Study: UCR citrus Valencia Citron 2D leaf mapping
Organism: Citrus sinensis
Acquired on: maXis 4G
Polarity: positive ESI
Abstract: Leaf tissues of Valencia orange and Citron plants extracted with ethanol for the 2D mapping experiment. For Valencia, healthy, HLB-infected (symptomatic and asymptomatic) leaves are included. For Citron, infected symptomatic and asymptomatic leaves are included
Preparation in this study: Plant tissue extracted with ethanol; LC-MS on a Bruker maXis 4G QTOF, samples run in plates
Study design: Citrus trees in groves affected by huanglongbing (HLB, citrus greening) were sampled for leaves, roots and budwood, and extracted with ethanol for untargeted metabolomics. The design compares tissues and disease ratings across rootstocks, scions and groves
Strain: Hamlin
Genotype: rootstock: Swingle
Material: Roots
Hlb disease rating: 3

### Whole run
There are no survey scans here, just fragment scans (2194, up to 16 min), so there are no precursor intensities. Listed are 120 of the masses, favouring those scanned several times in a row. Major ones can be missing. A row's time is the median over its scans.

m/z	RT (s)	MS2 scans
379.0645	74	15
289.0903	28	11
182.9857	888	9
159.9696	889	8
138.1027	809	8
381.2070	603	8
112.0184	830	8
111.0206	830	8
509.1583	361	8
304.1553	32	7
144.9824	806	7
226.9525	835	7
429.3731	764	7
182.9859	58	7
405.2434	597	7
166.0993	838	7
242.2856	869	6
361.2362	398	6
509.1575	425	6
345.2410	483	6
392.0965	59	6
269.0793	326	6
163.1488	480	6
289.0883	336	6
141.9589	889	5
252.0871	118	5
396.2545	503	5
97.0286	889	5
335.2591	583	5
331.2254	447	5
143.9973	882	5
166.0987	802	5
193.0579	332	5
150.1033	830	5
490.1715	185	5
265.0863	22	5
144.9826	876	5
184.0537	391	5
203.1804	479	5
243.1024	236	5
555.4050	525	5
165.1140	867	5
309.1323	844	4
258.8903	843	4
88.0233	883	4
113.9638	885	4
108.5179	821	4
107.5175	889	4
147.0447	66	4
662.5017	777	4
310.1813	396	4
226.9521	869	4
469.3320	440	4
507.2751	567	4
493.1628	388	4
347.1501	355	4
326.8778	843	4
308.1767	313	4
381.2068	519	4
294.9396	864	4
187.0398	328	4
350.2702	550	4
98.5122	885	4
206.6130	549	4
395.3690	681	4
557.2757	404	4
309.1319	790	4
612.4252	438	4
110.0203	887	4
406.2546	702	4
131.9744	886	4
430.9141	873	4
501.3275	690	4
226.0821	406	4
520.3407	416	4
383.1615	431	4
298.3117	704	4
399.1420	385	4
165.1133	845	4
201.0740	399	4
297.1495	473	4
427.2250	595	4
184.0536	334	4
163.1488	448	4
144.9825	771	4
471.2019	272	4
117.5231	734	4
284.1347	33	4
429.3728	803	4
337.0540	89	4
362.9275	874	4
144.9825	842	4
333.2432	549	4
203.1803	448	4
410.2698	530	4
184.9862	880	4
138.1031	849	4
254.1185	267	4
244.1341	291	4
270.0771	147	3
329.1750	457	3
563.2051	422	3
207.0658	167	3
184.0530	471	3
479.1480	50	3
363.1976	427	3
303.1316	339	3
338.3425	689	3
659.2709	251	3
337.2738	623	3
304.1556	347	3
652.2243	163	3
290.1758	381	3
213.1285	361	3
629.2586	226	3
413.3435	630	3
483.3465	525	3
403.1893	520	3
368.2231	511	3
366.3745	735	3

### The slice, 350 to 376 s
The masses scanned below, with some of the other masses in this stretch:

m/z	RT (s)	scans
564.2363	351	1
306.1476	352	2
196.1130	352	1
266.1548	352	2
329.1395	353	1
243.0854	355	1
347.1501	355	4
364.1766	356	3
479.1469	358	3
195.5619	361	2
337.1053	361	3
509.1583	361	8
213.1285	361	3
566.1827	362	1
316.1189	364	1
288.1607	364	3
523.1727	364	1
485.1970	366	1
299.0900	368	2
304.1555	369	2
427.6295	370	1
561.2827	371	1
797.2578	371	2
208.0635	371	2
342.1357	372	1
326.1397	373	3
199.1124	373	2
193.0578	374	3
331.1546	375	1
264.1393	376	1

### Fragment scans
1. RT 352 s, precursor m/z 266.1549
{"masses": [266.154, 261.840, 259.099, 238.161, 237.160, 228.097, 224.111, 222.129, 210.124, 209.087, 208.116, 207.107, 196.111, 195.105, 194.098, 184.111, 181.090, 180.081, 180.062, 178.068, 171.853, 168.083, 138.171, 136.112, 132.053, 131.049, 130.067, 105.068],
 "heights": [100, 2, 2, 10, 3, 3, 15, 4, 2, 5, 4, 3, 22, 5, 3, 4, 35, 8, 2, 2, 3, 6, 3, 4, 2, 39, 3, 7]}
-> The ion is C18H20NO+. (p = 0.99).
Peaks: 130.067: C9H8N+ (C9H12O lost) | 131.049: C9H7O+ (C9H13N lost) | 136.112: C9H14N+ (C9H6O lost) | 168.083: C12H10N+ (C6H10O lost) | 180.081: C13H10N+ (C5H10O lost) | 184.111: C13H14N+ (C5H6O lost) | 194.098: C14H12N+ (C4H8O lost) | 196.111: C14H14N+ (C4H6O lost) | 222.129: C16H16N+ (C2H4O lost) | 238.161: C17H20N+ (CO lost) | 266.154: C18H20NO+ precursor

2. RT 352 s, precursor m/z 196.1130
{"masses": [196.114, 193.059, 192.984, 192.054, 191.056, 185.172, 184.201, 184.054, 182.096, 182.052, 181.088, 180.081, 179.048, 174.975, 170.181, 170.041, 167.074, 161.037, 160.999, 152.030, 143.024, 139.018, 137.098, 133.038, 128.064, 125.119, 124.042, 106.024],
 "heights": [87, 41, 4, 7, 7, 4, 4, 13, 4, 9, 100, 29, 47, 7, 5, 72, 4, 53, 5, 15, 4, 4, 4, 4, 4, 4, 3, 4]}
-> Ion formula probably C14H14N+. Much of the strong signal is not assigned to this ion.

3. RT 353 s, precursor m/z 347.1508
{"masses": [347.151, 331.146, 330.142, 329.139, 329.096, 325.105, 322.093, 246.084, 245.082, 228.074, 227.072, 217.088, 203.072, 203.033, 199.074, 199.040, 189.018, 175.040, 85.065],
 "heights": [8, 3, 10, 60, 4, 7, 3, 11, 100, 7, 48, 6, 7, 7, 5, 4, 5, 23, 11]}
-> C19H23O6+; most likely C19H22O6 as [M+H]+. No structure assigned. (p = 1.00). Likely class: Coumarins and derivatives.
Chance of each structure for C19H22O6 [M+H]+: 47% CC(C)CC(=O)OC1C(O)c2c(ccc3ccc(=O)oc23)OC1(C)C | 8% CCC(C)C(=O)OC1C(O)c2c(ccc3ccc(=O)oc23)OC1(C)C | 3% CC(C)CC(=O)OC1c2c(ccc3ccc(=O)oc23)OC(C)(C)C1O | 42% something else
Peaks: 85.065: C5H9O+ | 175.040: C10H7O3+ (C9H16O3 lost) | 203.033: C11H7O4+ (C8H16O2 lost) | 203.072: C12H11O3+ (C7H12O3 lost) | 217.088: C13H13O3+ (C6H10O3 lost) | 227.072: C14H11O3+ (C5H12O3 lost) | 245.082: C14H13O4+ (C5H10O2 lost) | 329.139: C19H21O5+ (H2O lost) | 347.151: C19H23O6+ precursor

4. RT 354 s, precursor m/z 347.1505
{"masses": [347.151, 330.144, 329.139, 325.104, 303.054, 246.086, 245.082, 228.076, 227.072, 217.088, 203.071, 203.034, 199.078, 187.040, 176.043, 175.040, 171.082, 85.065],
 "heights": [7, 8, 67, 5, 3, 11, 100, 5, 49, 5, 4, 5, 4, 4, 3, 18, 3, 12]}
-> C19H23O6+; most likely C19H22O6 as [M+H]+. No structure assigned. (p = 1.00). Likely class: Coumarins and derivatives.
Chance of each structure for C19H22O6 [M+H]+: 47% CC(C)CC(=O)OC1C(O)c2c(ccc3ccc(=O)oc23)OC1(C)C | 8% CCC(C)C(=O)OC1C(O)c2c(ccc3ccc(=O)oc23)OC1(C)C | 3% CC(C)CC(=O)OC1c2c(ccc3ccc(=O)oc23)OC(C)(C)C1O | 42% something else
Peaks: 85.065: C5H9O+ | 175.040: C10H7O3+ (C9H16O3 lost) | 187.040: C11H7O3+ (C8H16O3 lost) | 203.034: C11H7O4+ (C8H16O2 lost) | 203.071: C12H11O3+ (C7H12O3 lost) | 217.088: C13H13O3+ (C6H10O3 lost) | 227.072: C14H11O3+ (C5H12O3 lost) | 245.082: C14H13O4+ (C5H10O2 lost) | 329.139: C19H21O5+ (H2O lost) | 347.151: C19H23O6+ precursor

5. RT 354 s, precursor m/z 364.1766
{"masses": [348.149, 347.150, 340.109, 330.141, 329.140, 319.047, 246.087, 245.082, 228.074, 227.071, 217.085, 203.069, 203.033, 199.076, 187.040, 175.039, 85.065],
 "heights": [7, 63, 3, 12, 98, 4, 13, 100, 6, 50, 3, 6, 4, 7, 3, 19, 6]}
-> Comes out with scan 3, and the two masses fit one molecule, C19H22O6, as [M+H]+ there and [M+NH4]+ here. [M+NH4]+ of C19H22O6; a weak lead is CC(C)CC(=O)OC1C(O)c2c(ccc3ccc(=O)oc23)OC1(C)C or something close to it. (p = 0.51). Likely class: Coumarins and derivatives.
Chance of each structure for C19H22O6 [M+NH4]+: 34% CC(C)CC(=O)OC1C(O)c2c(ccc3ccc(=O)oc23)OC1(C)C | 8% CC(C)CC(=O)OC1c2c(ccc3ccc(=O)oc23)OC(C)(C)C1O | 6% CCC(C)C(=O)OC1C(O)c2c(ccc3ccc(=O)oc23)OC1(C)C | 3% CCC(C)C(=O)OC1c2c(ccc3ccc(=O)oc23)OC(C)(C)C1O | 49% something else
Peaks: 85.065: C5H9O+ | 175.039: C10H7O3+ (C9H19NO3 lost) | 199.076: C13H11O2+ (C6H15NO4 lost) | 203.069: C12H11O3+ (C7H15NO3 lost) | 245.082: C14H13O4+ (C5H13NO2 lost) | 329.140: C19H21O5+ (H2O + NH3 lost) | 347.150: C19H23O6+ (NH3 lost)

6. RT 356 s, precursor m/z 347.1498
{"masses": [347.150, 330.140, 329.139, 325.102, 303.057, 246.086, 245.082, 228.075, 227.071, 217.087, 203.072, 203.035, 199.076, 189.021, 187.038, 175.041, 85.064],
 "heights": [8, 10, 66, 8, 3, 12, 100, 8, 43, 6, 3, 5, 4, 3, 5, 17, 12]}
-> Appears at about the same time as scan 5, and together they fit one molecule, C19H22O6, as [M+NH4]+ there and [M+H]+ here. So this ion is probably C19H23O6+.
Chance of each structure for C19H22O6 [M+H]+: 47% CC(C)CC(=O)OC1C(O)c2c(ccc3ccc(=O)oc23)OC1(C)C | 8% CCC(C)C(=O)OC1C(O)c2c(ccc3ccc(=O)oc23)OC1(C)C | 3% CC(C)CC(=O)OC1c2c(ccc3ccc(=O)oc23)OC(C)(C)C1O | 42% something else
Peaks: 85.064: C5H9O+ | 187.038: C11H7O3+ (C8H16O3 lost) | 203.035: C11H7O4+ (C8H16O2 lost) | 217.087: C13H13O3+ (C6H10O3 lost) | 227.071: C14H11O3+ (C5H12O3 lost) | 245.082: C14H13O4+ (C5H10O2 lost) | 329.139: C19H21O5+ (H2O lost) | 347.150: C19H23O6+ precursor

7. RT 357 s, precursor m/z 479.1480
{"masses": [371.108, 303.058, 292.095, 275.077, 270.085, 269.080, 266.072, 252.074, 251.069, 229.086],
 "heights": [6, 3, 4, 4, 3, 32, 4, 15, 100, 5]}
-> The ion is C28H24NaO6+. (p = 0.99). Likely class: Coumarins and derivatives.
Peaks: 229.086: C14H13O3+

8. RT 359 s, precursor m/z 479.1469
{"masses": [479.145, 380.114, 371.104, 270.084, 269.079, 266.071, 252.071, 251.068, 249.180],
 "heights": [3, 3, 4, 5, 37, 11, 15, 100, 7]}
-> The ion is C28H24NaO6+. (p = 0.99). Likely class: Coumarins and derivatives.
Peaks: 251.068: C14H12NaO3+ | 371.104: C25H16NaO2+ (C3H8O4 lost) | 479.145: C28H24NaO6+ precursor

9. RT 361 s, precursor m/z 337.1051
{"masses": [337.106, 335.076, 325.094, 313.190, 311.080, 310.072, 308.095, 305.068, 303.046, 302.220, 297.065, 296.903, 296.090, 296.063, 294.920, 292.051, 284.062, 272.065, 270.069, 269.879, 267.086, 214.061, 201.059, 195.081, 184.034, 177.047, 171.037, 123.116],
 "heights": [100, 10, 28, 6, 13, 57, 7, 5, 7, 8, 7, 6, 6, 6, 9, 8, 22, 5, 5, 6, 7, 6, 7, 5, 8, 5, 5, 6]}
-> Ion formula probably C18H18NaO5+. This ion alone may not settle the call. Much of the strong signal is not assigned to this ion.

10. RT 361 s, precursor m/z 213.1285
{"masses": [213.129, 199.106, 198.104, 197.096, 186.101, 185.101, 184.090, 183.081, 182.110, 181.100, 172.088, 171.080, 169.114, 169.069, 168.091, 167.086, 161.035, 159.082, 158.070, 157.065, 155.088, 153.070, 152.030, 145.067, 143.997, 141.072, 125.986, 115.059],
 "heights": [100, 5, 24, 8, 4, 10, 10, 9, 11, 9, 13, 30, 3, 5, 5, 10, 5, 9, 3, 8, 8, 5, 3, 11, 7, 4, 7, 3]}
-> The ion is C15H17O+. (p = 1.00).
Peaks: 153.070: C12H9+ (C3H8O lost) | 157.065: C11H9O+ (C4H8 lost) | 167.086: C13H11+ (C2H6O lost) | 171.080: C12H11O+ (C3H6 lost) | 183.081: C13H11O+ (C2H6 lost) | 197.096: C14H13O+ (CH4 lost) | 213.129: C15H17O+ precursor

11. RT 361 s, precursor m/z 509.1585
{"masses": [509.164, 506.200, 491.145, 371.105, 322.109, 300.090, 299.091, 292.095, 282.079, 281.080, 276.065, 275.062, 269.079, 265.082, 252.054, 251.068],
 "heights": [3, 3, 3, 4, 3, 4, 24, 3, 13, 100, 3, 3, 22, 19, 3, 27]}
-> C29H26NaO7+; most likely C29H26O7 as [M+Na]+. No structure assigned. This scan alone may not settle the call. (p = 0.86).
Peaks: 251.068: C14H12NaO3+ | 265.082: C15H14NaO3+ | 509.164: C29H26NaO7+ precursor

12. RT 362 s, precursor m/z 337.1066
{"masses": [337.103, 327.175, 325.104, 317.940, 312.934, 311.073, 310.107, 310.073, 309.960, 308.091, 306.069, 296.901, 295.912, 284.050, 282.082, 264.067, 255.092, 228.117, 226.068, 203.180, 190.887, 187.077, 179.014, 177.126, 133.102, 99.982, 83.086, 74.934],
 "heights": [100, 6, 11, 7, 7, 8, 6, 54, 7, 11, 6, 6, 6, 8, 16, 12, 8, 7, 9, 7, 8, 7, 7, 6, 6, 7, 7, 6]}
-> Ion formula probably C18H18NaO5+. This ion alone may not settle the call.

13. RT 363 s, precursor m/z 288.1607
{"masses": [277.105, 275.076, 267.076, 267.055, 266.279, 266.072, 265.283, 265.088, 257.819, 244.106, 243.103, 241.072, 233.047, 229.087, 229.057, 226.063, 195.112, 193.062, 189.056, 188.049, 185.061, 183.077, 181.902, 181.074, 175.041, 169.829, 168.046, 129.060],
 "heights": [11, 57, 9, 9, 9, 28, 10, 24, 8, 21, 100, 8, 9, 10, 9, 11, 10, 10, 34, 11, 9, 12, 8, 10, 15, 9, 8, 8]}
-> Ion formula probably C17H22NO3+.

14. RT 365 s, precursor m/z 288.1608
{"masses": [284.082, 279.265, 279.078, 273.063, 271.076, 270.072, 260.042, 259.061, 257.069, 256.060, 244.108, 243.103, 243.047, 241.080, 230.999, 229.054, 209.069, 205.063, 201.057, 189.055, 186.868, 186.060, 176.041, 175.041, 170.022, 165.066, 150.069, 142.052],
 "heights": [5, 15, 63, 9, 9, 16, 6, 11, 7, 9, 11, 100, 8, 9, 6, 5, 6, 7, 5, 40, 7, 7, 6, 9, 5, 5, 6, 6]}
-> Ion formula probably C17H22NO3+. (p = 0.58).
Peaks: 142.052: C6H8NO3+ (C11H14 lost) | 175.041: C10H7O3+ (C7H15N lost) | 189.055: C11H9O3+ (C6H13N lost) | 243.103: C15H15O3+ (C2H7N lost)

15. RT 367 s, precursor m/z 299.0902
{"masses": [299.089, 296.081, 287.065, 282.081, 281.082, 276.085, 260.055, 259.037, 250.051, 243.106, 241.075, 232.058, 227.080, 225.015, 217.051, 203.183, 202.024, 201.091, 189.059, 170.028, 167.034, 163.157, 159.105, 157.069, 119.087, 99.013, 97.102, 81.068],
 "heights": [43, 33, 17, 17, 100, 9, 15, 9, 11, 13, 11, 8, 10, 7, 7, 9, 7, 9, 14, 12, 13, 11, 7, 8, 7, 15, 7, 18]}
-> Ion formula probably C15H16NaO5+. This scan alone may not settle the call.

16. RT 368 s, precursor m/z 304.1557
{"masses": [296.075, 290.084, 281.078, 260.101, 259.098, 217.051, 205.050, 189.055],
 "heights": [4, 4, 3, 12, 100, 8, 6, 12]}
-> Ion formula probably C17H22NO4+. (p = 0.84).
Peaks: 189.055: C11H9O3+ (C6H13NO lost) | 205.050: C11H9O4+ (C6H13N lost) | 217.051: C12H9O4+ (C5H13N lost) | 259.098: C15H15O4+ (C2H7N lost)

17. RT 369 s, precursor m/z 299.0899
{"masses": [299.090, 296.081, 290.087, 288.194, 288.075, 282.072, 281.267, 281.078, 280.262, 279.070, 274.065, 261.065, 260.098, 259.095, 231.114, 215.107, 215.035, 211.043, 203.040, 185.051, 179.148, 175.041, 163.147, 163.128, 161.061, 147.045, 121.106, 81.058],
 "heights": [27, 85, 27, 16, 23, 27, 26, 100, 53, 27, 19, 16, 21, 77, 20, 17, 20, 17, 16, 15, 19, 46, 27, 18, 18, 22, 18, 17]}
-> Ion formula probably C15H16NaO5+. This scan alone may not settle the call. Much of the strong signal is not assigned to this ion.

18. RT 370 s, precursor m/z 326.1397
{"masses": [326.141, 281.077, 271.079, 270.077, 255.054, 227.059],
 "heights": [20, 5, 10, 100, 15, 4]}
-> The ion is C19H20NO4+. (p = 1.00).
Chance of each structure for C19H19NO4 [M+H]+: 22% Junosine, CC(C)=CCc1c(O)cc2c(c1O)c(=O)c1cccc(O)c1n2C | 10% Buxifoliadine C, COc1cc2[nH]c3c(O)cccc3c(=O)c2c(O)c1CC=C(C)C | 6% Glycocitrine-I, CC(C)=CCc1c(O)cc(O)c2c(=O)c3cccc(O)c3n(C)c12 | 62% something else
Peaks: 270.077: C15H12NO4+ (C4H8 lost) | 326.141: C19H20NO4+ precursor

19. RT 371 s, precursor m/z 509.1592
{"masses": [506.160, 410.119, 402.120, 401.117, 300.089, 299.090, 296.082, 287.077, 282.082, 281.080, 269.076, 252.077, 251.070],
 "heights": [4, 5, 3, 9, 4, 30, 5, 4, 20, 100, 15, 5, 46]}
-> C29H26NaO7+; most likely C29H26O7 as [M+Na]+. No structure assigned. This scan alone may not settle the call. (p = 0.85)

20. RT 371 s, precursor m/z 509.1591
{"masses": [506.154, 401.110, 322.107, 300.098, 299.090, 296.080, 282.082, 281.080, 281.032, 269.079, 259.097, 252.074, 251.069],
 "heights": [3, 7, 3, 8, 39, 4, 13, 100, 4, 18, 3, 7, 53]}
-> C29H26NaO7+; most likely C29H26O7 as [M+Na]+. No structure assigned. This scan alone may not settle the call. (p = 0.85).
Peaks: 269.079: C14H14NaO4+

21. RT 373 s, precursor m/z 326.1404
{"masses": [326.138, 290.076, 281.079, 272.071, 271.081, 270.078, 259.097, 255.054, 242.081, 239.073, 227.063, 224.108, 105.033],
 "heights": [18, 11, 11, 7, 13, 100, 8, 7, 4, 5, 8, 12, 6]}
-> C19H20NO4+; most likely C19H19NO4 as [M+H]+. No structure assigned. This scan alone may not settle the call. (p = 0.71).
Chance of each structure for C19H19NO4 [M+H]+: 10% Buxifoliadine C, COc1cc2[nH]c3c(O)cccc3c(=O)c2c(O)c1CC=C(C)C | 3% Junosine, CC(C)=CCc1c(O)cc2c(c1O)c(=O)c1cccc(O)c1n2C | 3% Glycocitrine-I, CC(C)=CCc1c(O)cc(O)c2c(=O)c3cccc(O)c3n(C)c12 | 84% something else
Peaks: 105.033: C7H5O+ | 224.108: C15H14NO+ (C4H6O3 lost) | 239.073: C15H11O3+ (C4H9NO lost) | 259.097: C15H15O4+ (C4H5N lost) | 270.078: C15H12NO4+ (C4H8 lost) | 326.138: C19H20NO4+ precursor

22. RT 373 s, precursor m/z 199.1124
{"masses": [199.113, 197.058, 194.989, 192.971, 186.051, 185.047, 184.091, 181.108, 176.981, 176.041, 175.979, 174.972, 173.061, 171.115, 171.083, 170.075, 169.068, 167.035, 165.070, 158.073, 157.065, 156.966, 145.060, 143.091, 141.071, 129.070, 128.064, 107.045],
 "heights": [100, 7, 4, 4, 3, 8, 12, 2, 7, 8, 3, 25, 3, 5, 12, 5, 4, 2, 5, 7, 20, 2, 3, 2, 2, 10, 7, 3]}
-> The ion is C14H15O+. This scan alone may not settle the call.

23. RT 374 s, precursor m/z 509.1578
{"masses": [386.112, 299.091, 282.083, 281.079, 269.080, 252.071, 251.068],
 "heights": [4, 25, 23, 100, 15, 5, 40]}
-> C29H26NaO7+; most likely C29H26O7 as [M+Na]+. No structure assigned. This scan alone may not settle the call. (p = 0.86).
Peaks: 251.068: C14H12NaO3+

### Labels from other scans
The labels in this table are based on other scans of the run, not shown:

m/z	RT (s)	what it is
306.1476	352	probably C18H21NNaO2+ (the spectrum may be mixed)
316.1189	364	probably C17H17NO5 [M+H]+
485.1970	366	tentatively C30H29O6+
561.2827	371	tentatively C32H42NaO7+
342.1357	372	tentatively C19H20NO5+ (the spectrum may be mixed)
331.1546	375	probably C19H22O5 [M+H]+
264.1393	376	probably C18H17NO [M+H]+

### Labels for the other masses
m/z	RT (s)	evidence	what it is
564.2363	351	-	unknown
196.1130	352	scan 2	tentatively C14H14N+ (the spectrum may be mixed)
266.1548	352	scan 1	C18H20NO+
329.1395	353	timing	probably [M+H-H2O]+ of the molecule that gives 364.1766 (C19H22O6)
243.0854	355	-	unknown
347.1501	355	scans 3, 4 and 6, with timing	probably [M+H]+ of the molecule that gives 364.1766 (C19H22O6)
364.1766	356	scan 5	tentatively CC(C)CC(=O)OC1C(O)c2c(ccc3ccc(=O)oc23)OC1(C)C or an isomer, C19H22O6 [M+NH4]+
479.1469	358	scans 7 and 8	C28H24NaO6+
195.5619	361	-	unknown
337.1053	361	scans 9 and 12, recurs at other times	tentatively C18H18NaO5+ (the spectrum may be mixed) (perhaps background, or a peak's tail)
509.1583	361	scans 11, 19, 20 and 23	probably C29H26O7 [M+Na]+
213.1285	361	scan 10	C15H17O+
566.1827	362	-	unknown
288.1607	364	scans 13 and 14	tentatively C17H22NO3+
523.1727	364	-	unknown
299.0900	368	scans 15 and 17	tentatively C15H16NaO5+
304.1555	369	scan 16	tentatively C17H22NO4+
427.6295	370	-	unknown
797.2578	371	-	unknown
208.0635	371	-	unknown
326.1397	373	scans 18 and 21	probably C19H19NO4 [M+H]+
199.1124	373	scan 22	probably C14H15O+
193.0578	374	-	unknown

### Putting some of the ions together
- At 356 s, 3 masses probably come from one molecule, tentatively CC(C)CC(=O)OC1C(O)c2c(ccc3ccc(=O)oc23)OC1(C)C or an isomer (C19H22O6): 364.1766 [M+NH4]+, 347.1501 [M+H]+ and 329.1395 [M+H-H2O]+.